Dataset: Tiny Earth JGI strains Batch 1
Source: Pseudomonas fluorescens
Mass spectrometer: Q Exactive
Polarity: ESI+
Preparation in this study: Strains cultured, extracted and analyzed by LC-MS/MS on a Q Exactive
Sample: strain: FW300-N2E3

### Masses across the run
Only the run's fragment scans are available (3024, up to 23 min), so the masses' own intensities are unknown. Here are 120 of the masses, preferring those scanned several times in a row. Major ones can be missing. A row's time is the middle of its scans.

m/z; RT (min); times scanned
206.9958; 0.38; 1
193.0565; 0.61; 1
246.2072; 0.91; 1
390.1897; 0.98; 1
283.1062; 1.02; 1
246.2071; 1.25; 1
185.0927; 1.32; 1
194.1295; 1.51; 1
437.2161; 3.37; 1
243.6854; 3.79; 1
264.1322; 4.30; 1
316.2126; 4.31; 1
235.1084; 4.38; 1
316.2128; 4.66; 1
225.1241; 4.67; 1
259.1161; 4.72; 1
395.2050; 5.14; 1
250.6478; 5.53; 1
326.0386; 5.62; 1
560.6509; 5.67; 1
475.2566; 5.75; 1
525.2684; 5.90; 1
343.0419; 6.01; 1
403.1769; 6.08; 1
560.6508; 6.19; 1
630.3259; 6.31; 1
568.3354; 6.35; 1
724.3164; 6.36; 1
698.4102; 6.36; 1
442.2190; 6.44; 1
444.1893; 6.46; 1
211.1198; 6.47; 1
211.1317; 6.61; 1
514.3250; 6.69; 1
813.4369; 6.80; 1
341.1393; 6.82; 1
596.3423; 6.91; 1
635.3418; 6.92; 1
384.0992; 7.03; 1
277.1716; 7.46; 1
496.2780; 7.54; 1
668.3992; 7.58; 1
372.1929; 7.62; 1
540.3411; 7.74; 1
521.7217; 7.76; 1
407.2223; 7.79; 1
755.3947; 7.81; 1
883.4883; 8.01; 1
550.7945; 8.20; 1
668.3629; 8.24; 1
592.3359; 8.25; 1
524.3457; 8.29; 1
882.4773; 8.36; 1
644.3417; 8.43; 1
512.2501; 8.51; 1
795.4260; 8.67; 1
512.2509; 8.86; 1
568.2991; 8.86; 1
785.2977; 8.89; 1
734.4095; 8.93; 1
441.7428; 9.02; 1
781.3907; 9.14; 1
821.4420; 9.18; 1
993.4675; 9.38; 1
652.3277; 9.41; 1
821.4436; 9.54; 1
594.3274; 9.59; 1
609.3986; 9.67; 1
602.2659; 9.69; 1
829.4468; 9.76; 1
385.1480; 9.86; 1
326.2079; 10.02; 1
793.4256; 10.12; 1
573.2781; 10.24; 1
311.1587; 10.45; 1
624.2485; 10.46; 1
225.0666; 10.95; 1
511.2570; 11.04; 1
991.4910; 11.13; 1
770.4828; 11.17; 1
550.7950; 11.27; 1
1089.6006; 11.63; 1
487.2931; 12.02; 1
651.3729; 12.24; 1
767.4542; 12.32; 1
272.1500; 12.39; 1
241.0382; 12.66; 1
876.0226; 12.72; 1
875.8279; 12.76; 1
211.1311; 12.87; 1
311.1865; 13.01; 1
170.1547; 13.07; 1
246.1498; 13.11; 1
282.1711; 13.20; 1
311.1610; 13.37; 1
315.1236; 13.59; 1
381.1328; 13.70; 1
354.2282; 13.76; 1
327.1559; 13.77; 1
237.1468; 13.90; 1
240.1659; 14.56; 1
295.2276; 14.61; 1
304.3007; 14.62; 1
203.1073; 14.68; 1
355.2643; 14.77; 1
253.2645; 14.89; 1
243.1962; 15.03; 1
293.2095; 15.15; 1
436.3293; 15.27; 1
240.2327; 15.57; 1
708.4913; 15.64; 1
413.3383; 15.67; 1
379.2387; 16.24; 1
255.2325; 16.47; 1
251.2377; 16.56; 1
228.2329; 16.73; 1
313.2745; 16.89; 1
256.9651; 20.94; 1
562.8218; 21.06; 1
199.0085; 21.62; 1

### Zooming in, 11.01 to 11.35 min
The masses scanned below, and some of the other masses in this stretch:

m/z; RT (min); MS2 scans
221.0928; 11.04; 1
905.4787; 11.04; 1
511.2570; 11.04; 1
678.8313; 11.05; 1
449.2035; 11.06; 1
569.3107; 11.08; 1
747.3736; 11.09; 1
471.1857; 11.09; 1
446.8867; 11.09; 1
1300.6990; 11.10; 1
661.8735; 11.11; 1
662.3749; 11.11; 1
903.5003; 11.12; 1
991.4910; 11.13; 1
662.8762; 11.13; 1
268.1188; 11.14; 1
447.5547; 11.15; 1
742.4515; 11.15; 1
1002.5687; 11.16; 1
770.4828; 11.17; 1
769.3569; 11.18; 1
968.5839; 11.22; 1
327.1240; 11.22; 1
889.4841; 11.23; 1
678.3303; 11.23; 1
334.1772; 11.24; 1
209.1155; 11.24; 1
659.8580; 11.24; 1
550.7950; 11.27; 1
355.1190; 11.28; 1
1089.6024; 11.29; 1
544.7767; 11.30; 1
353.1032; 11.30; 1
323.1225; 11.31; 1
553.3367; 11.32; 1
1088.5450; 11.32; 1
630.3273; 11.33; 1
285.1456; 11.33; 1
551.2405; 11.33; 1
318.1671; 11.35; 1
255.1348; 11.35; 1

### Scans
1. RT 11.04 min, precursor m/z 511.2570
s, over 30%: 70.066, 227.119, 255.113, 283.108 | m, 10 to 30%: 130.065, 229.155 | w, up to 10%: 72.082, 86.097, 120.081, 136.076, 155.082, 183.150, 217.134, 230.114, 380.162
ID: Likely formula C27H34N4O6 ([M+H]+, ion C27H35N4O6+).
Peaks:
  380.162 C21H22N3O4+
  283.108 C16H15N2O3+
  255.113 C15H15N2O2+
  230.114 C9H16N3O4+
  229.155 C11H21N2O3+
  227.119 C14H15N2O+
  183.150 C10H19N2O+
  155.082 C7H11N2O2+
  136.076 C8H10NO+
  130.065 C9H8N+
  120.081 C8H10N+
  86.097 C5H12N+
  70.066 C4H8N+

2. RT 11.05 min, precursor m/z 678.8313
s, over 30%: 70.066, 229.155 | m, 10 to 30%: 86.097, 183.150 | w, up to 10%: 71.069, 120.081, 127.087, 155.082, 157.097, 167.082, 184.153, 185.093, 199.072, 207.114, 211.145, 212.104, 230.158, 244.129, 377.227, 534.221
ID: By mass alone: 167.082 C8H11N2O2+, 155.082 C7H11N2O2+, 127.087 C6H11N2O+, 120.081 C8H10N+, 86.097 C5H12N+.

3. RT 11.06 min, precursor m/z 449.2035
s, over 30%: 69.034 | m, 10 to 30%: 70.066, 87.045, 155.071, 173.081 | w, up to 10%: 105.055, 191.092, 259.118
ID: By mass alone: 173.081 C8H13O4+, 155.071 C8H11O3+, 87.045 C4H7O2+.

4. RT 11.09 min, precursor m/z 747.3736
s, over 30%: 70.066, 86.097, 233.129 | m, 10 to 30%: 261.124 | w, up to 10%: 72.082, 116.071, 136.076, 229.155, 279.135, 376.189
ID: Composition C39H51N6O9+; not identified further. Likely class: Polypeptides.
Peaks:
  376.189 C19H26N3O5+
  279.135 C14H19N2O4+
  261.124 C14H17N2O3+
  233.129 C13H17N2O2+
  136.076 C8H10NO+
  116.071 C5H10NO2+
  86.097 C5H12N+
  70.066 C4H8N+

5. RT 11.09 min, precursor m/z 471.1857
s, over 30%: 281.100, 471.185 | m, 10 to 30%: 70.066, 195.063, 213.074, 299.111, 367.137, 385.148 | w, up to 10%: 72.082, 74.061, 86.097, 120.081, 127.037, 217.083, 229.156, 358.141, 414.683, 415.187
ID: By mass alone: 86.097 C5H12N+, 74.061 C3H8NO+.

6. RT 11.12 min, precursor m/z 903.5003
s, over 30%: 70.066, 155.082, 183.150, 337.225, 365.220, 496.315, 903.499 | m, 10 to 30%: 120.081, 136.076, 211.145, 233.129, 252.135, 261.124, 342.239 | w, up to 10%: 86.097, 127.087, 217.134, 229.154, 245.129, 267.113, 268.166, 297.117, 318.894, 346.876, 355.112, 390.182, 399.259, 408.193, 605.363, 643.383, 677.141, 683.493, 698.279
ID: Likely formula C47H66N8O10 ([M+H]+, ion C47H67N8O10+). Likely class: Carboxylic acids and derivatives.
Ranked candidates for C47H66N8O10 [M+H]+:
  CCC(C)C(NC(=O)C1CCCN1C(=O)CNC(=O)C1CCCN1C(=O)C(Cc1ccccc1)NC(=O)C1CCCN1C(=O)C(N)Cc1ccc(O)cc1)C(=O)NC(CC(C)C)C(=O)O (in silico), p=0.09
  CC(C)CC(NC(=O)C(CC(C)C)NC(=O)C1CCCN1C(=O)CNC(=O)C1CCCN1C(=O)C(Cc1ccccc1)NC(=O)C1CCCN1C(=O)C(N)Cc1ccc(O)cc1)C(=O)O (in silico), p=0.04
  none of these, p=0.87
Peaks:
  903.499 C47H67N8O10+ (precursor)
  643.383 C33H51N6O7+
  408.193 C23H26N3O4+
  390.182 C23H24N3O3+
  342.239 C17H32N3O4+
  337.225 C17H29N4O3+
  297.117 C7H17N6O7+
  268.166 C13H22N3O3+
  261.124 C14H17N2O3+
  252.135 C12H18N3O3+
  245.129 C14H17N2O2+
  233.129 C13H17N2O2+
  217.134 C13H17N2O+
  211.145 C11H19N2O2+
  183.150 C10H19N2O+
  155.082 C7H11N2O2+
  136.076 C8H10NO+
  127.087 C6H11N2O+
  120.081 C8H10N+
  86.097 C5H12N+
  70.066 C4H8N+

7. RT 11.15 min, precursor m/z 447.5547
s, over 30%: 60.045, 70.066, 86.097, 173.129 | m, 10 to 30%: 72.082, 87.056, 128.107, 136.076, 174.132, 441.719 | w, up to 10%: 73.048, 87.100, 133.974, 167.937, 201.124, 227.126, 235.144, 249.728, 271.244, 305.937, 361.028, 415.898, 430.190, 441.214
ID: By mass alone: 173.129 C8H17N2O2+, 136.076 C8H10NO+, 128.107 C7H14NO+, 87.056 C3H7N2O+, 86.097 C5H12N+, 70.066 C4H8N+. Commonly read as 136.076 (tyrosine immonium), 86.097 (leucine or isoleucine immonium), 70.066 (proline immonium), though other structures fit.

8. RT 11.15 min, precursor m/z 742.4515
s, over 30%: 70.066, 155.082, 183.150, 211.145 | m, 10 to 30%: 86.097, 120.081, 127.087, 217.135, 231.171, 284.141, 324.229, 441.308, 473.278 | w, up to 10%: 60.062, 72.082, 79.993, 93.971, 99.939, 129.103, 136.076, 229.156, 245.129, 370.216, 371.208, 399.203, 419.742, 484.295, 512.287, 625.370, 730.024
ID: Likely formula C38H59N7O8 ([M+H]+, ion C38H60N7O8+). Likely class: Polypeptides.
Ranked candidates for C38H59N7O8 [M+H]+:
  CCC(C)C(NC(=O)C(NC(=O)C1CCCN1C(=O)C(Cc1ccccc1)NC(=O)C1CCCN1C(=O)CN)C(C)CC)C(=O)NC(C(=O)O)C(C)C, p=0.48
  CCC(C)C(NC(=O)C1CCCN1C(=O)C(Cc1ccccc1)NC(=O)C1CCCN1C(=O)CN)C(=O)NC(CC(C)C)C(=O)NC(C(=O)O)C(C)C, p=0.12
  none of these, p=0.40
Peaks:
  473.278 C25H37N4O5+
  441.308 C22H41N4O5+
  324.229 C17H30N3O3+
  284.141 C16H18N3O2+
  245.129 C14H17N2O2+
  231.171 C11H23N2O3+
  229.156 C11H21N2O3+
  217.135 C13H17N2O+
  211.145 C11H19N2O2+
  183.150 C10H19N2O+
  155.082 C7H11N2O2+
  127.087 C6H11N2O+
  120.081 C8H10N+
  86.097 C5H12N+
  72.082 C4H10N+
  70.066 C4H8N+

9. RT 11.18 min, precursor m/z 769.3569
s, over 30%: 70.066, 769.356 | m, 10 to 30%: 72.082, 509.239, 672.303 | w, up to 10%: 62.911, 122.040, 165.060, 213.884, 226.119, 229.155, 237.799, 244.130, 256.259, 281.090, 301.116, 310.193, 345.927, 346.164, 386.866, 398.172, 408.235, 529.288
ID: Likely formula C39H50N6O9 ([M+Na]+, ion C39H50N6NaO9+). This scan alone may not settle the call.
Peaks:
  769.356 C39H50N6NaO9+ (precursor)
  672.303 C34H43N5NaO8+ (C5H7NO lost)
  509.239 C25H34N4NaO6+
  346.164 C17H25NNaO5+
  310.193 C19H24N3O+
  281.090 C14H14N2NaO3+
  244.130 C10H18N3O4+
  229.155 C11H21N2O3+
  226.119 C10H16N3O3+
  72.082 C4H10N+
  70.066 C4H8N+

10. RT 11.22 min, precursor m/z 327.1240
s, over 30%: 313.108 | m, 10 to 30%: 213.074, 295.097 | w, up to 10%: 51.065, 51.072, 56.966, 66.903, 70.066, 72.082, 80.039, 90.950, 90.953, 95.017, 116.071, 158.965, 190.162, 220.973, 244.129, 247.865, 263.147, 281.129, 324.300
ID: By mass alone: 116.071 C5H10NO2+. Ranked ion formulas (unconfirmed): C19H19O5+, score 0.15.

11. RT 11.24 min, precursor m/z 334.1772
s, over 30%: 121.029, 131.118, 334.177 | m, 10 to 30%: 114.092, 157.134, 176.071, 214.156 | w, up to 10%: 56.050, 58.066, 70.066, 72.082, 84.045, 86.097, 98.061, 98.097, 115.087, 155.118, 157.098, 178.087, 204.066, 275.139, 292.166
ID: Likely formula C17H23N3O4 ([M+H]+, ion C17H24N3O4+).
Ranked candidates for C17H23N3O4 [M+H]+:
  CC(=O)NCCCCNC(=O)C1N=C(c2ccccc2O)OC1C (in silico), p=0.18
  none of these, p=0.82
Peaks:
  334.177 C17H24N3O4+ (precursor)
  292.166 C15H22N3O3+ (C2H2O lost)
  214.156 C10H20N3O2+
  204.066 C11H10NO3+
  178.087 C10H12NO2+
  176.071 C10H10NO2+
  157.134 C8H17N2O+
  131.118 C6H15N2O+
  121.029 C7H5O2+
  115.087 C5H11N2O+
  114.092 C6H12NO+
  98.097 C6H12N+
  84.045 C4H6NO+
  72.082 C4H10N+
  70.066 C4H8N+
  58.066 C3H8N+

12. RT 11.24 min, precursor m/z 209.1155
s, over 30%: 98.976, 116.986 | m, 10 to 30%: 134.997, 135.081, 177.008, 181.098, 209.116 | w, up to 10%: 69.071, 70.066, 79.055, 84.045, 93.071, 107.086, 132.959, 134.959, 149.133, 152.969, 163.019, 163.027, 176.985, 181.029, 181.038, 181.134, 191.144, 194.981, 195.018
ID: Ion formula probably C10H18NaO3+. The call may need more than this one scan. Much of the strong signal is not assigned to this ion.

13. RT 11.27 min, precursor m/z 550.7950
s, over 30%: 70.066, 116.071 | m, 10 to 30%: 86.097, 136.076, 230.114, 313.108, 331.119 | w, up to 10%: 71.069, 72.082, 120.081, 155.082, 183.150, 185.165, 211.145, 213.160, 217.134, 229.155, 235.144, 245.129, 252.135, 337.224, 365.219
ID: By mass alone: 155.082 C7H11N2O2+, 136.076 C8H10NO+, 120.081 C8H10N+, 116.071 C5H10NO2+, 86.097 C5H12N+.

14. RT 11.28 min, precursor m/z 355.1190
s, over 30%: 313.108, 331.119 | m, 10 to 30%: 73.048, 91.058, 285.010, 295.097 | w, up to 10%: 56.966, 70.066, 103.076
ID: Ion formula probably C20H19O6+.

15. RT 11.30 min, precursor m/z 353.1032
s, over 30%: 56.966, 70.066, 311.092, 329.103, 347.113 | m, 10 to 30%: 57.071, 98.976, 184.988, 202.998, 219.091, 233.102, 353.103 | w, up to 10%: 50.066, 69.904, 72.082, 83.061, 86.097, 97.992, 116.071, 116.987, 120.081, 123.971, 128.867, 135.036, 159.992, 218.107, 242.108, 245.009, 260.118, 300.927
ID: Precursor loses C2H2O to 311.092. By mass alone: 120.081 C8H10N+, 116.071 C5H10NO2+.

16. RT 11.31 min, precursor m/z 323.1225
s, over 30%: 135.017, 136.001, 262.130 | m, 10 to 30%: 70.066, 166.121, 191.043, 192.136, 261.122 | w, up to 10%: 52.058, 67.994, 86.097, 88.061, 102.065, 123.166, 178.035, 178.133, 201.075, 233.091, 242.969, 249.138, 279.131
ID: Composition C13H20N2NaO6+; not identified further. Another ion of the same compound would help confirm this.
Peaks:
  261.122 C12H18N2NaO3+ (CH2O3 lost)
  233.091 C10H14N2NaO3+ (C3H6O3 lost)
  192.136 C10H19NNaO+
  191.043 C7H8N2NaO3+
  178.035 C5H8NO6+
  166.121 C8H17NNaO+
  136.001 C4H3NNaO3+
  135.017 C4H4N2NaO2+
  86.097 C5H12N+
  70.066 C4H8N+

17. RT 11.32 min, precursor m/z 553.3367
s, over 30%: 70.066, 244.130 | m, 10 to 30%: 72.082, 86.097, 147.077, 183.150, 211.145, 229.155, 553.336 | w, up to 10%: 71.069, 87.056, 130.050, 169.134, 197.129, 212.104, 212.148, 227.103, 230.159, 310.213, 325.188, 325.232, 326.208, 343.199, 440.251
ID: Tentatively CC(C)CC(N)C(=O)N1CCCC1C(=O)NC(C(=O)N1CCCC1C(=O)NC(CCC(N)=O)C(=O)O)C(C)C or a related isomer (C26H44N6O7, [M+H]+).
Ranked candidates for C26H44N6O7 [M+H]+:
  CC(C)CC(N)C(=O)N1CCCC1C(=O)NC(C(=O)N1CCCC1C(=O)NC(CCC(N)=O)C(=O)O)C(C)C, p=0.33
  none of these, p=0.67
Peaks:
  553.336 C26H45N6O7+ (precursor)
  343.199 C15H27N4O5+
  326.208 C16H28N3O4+
  310.213 C16H28N3O3+
  244.130 C10H18N3O4+
  229.155 C11H21N2O3+
  227.103 C10H15N2O4+
  211.145 C11H19N2O2+
  183.150 C10H19N2O+
  147.077 C5H11N2O3+
  86.097 C5H12N+
  72.082 C4H10N+
  70.066 C4H8N+

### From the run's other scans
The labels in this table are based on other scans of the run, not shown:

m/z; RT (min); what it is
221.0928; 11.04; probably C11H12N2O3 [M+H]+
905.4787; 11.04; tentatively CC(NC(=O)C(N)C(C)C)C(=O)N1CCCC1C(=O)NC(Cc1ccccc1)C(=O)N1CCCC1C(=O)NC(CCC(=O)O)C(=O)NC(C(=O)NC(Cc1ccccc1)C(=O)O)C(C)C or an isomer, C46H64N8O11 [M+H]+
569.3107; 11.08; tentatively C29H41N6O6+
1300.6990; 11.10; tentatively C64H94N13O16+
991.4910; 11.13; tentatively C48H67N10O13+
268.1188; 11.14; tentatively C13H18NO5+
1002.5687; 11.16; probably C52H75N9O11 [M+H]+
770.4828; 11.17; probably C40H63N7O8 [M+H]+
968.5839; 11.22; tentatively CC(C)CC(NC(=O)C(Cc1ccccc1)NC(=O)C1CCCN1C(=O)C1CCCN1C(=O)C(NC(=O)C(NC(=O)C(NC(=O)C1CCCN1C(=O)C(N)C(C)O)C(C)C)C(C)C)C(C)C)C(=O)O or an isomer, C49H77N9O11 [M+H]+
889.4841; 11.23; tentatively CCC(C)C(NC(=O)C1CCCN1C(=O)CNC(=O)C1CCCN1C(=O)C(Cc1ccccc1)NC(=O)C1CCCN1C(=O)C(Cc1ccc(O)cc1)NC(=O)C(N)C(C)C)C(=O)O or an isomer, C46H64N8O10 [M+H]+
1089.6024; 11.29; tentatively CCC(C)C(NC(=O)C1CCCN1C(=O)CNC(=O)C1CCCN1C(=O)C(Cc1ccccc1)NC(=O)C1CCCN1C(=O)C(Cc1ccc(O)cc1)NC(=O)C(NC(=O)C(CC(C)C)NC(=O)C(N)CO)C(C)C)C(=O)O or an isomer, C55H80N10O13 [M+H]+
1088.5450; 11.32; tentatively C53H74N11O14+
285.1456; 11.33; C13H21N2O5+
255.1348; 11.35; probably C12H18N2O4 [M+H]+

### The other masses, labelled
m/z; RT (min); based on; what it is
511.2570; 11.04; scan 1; probably C27H34N4O6 [M+H]+
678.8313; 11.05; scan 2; unknown
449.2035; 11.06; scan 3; unknown
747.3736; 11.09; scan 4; C39H51N6O9+
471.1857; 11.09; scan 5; unknown
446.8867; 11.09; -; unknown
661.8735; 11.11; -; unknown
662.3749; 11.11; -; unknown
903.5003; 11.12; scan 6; probably C47H66N8O10 [M+H]+
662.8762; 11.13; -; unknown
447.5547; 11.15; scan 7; unknown
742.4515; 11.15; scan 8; probably C38H59N7O8 [M+H]+
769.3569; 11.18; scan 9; probably C39H50N6O9 [M+Na]+
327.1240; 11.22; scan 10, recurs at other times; unknown (perhaps background, or a peak's tail)
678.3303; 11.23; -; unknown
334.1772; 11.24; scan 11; probably C17H23N3O4 [M+H]+
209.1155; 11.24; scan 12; tentatively C10H18NaO3+ (the spectrum may be mixed)
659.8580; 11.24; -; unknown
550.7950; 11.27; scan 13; unknown
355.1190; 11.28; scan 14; tentatively C20H19O6+
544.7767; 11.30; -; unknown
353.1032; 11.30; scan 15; unknown
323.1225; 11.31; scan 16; probably C13H20N2NaO6+
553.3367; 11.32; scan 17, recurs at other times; tentatively CC(C)CC(N)C(=O)N1CCCC1C(=O)NC(C(=O)N1CCCC1C(=O)NC(CCC(N)=O)C(=O)O)C(C)C or an isomer, C26H44N6O7 [M+H]+ (perhaps background, or a peak's tail)
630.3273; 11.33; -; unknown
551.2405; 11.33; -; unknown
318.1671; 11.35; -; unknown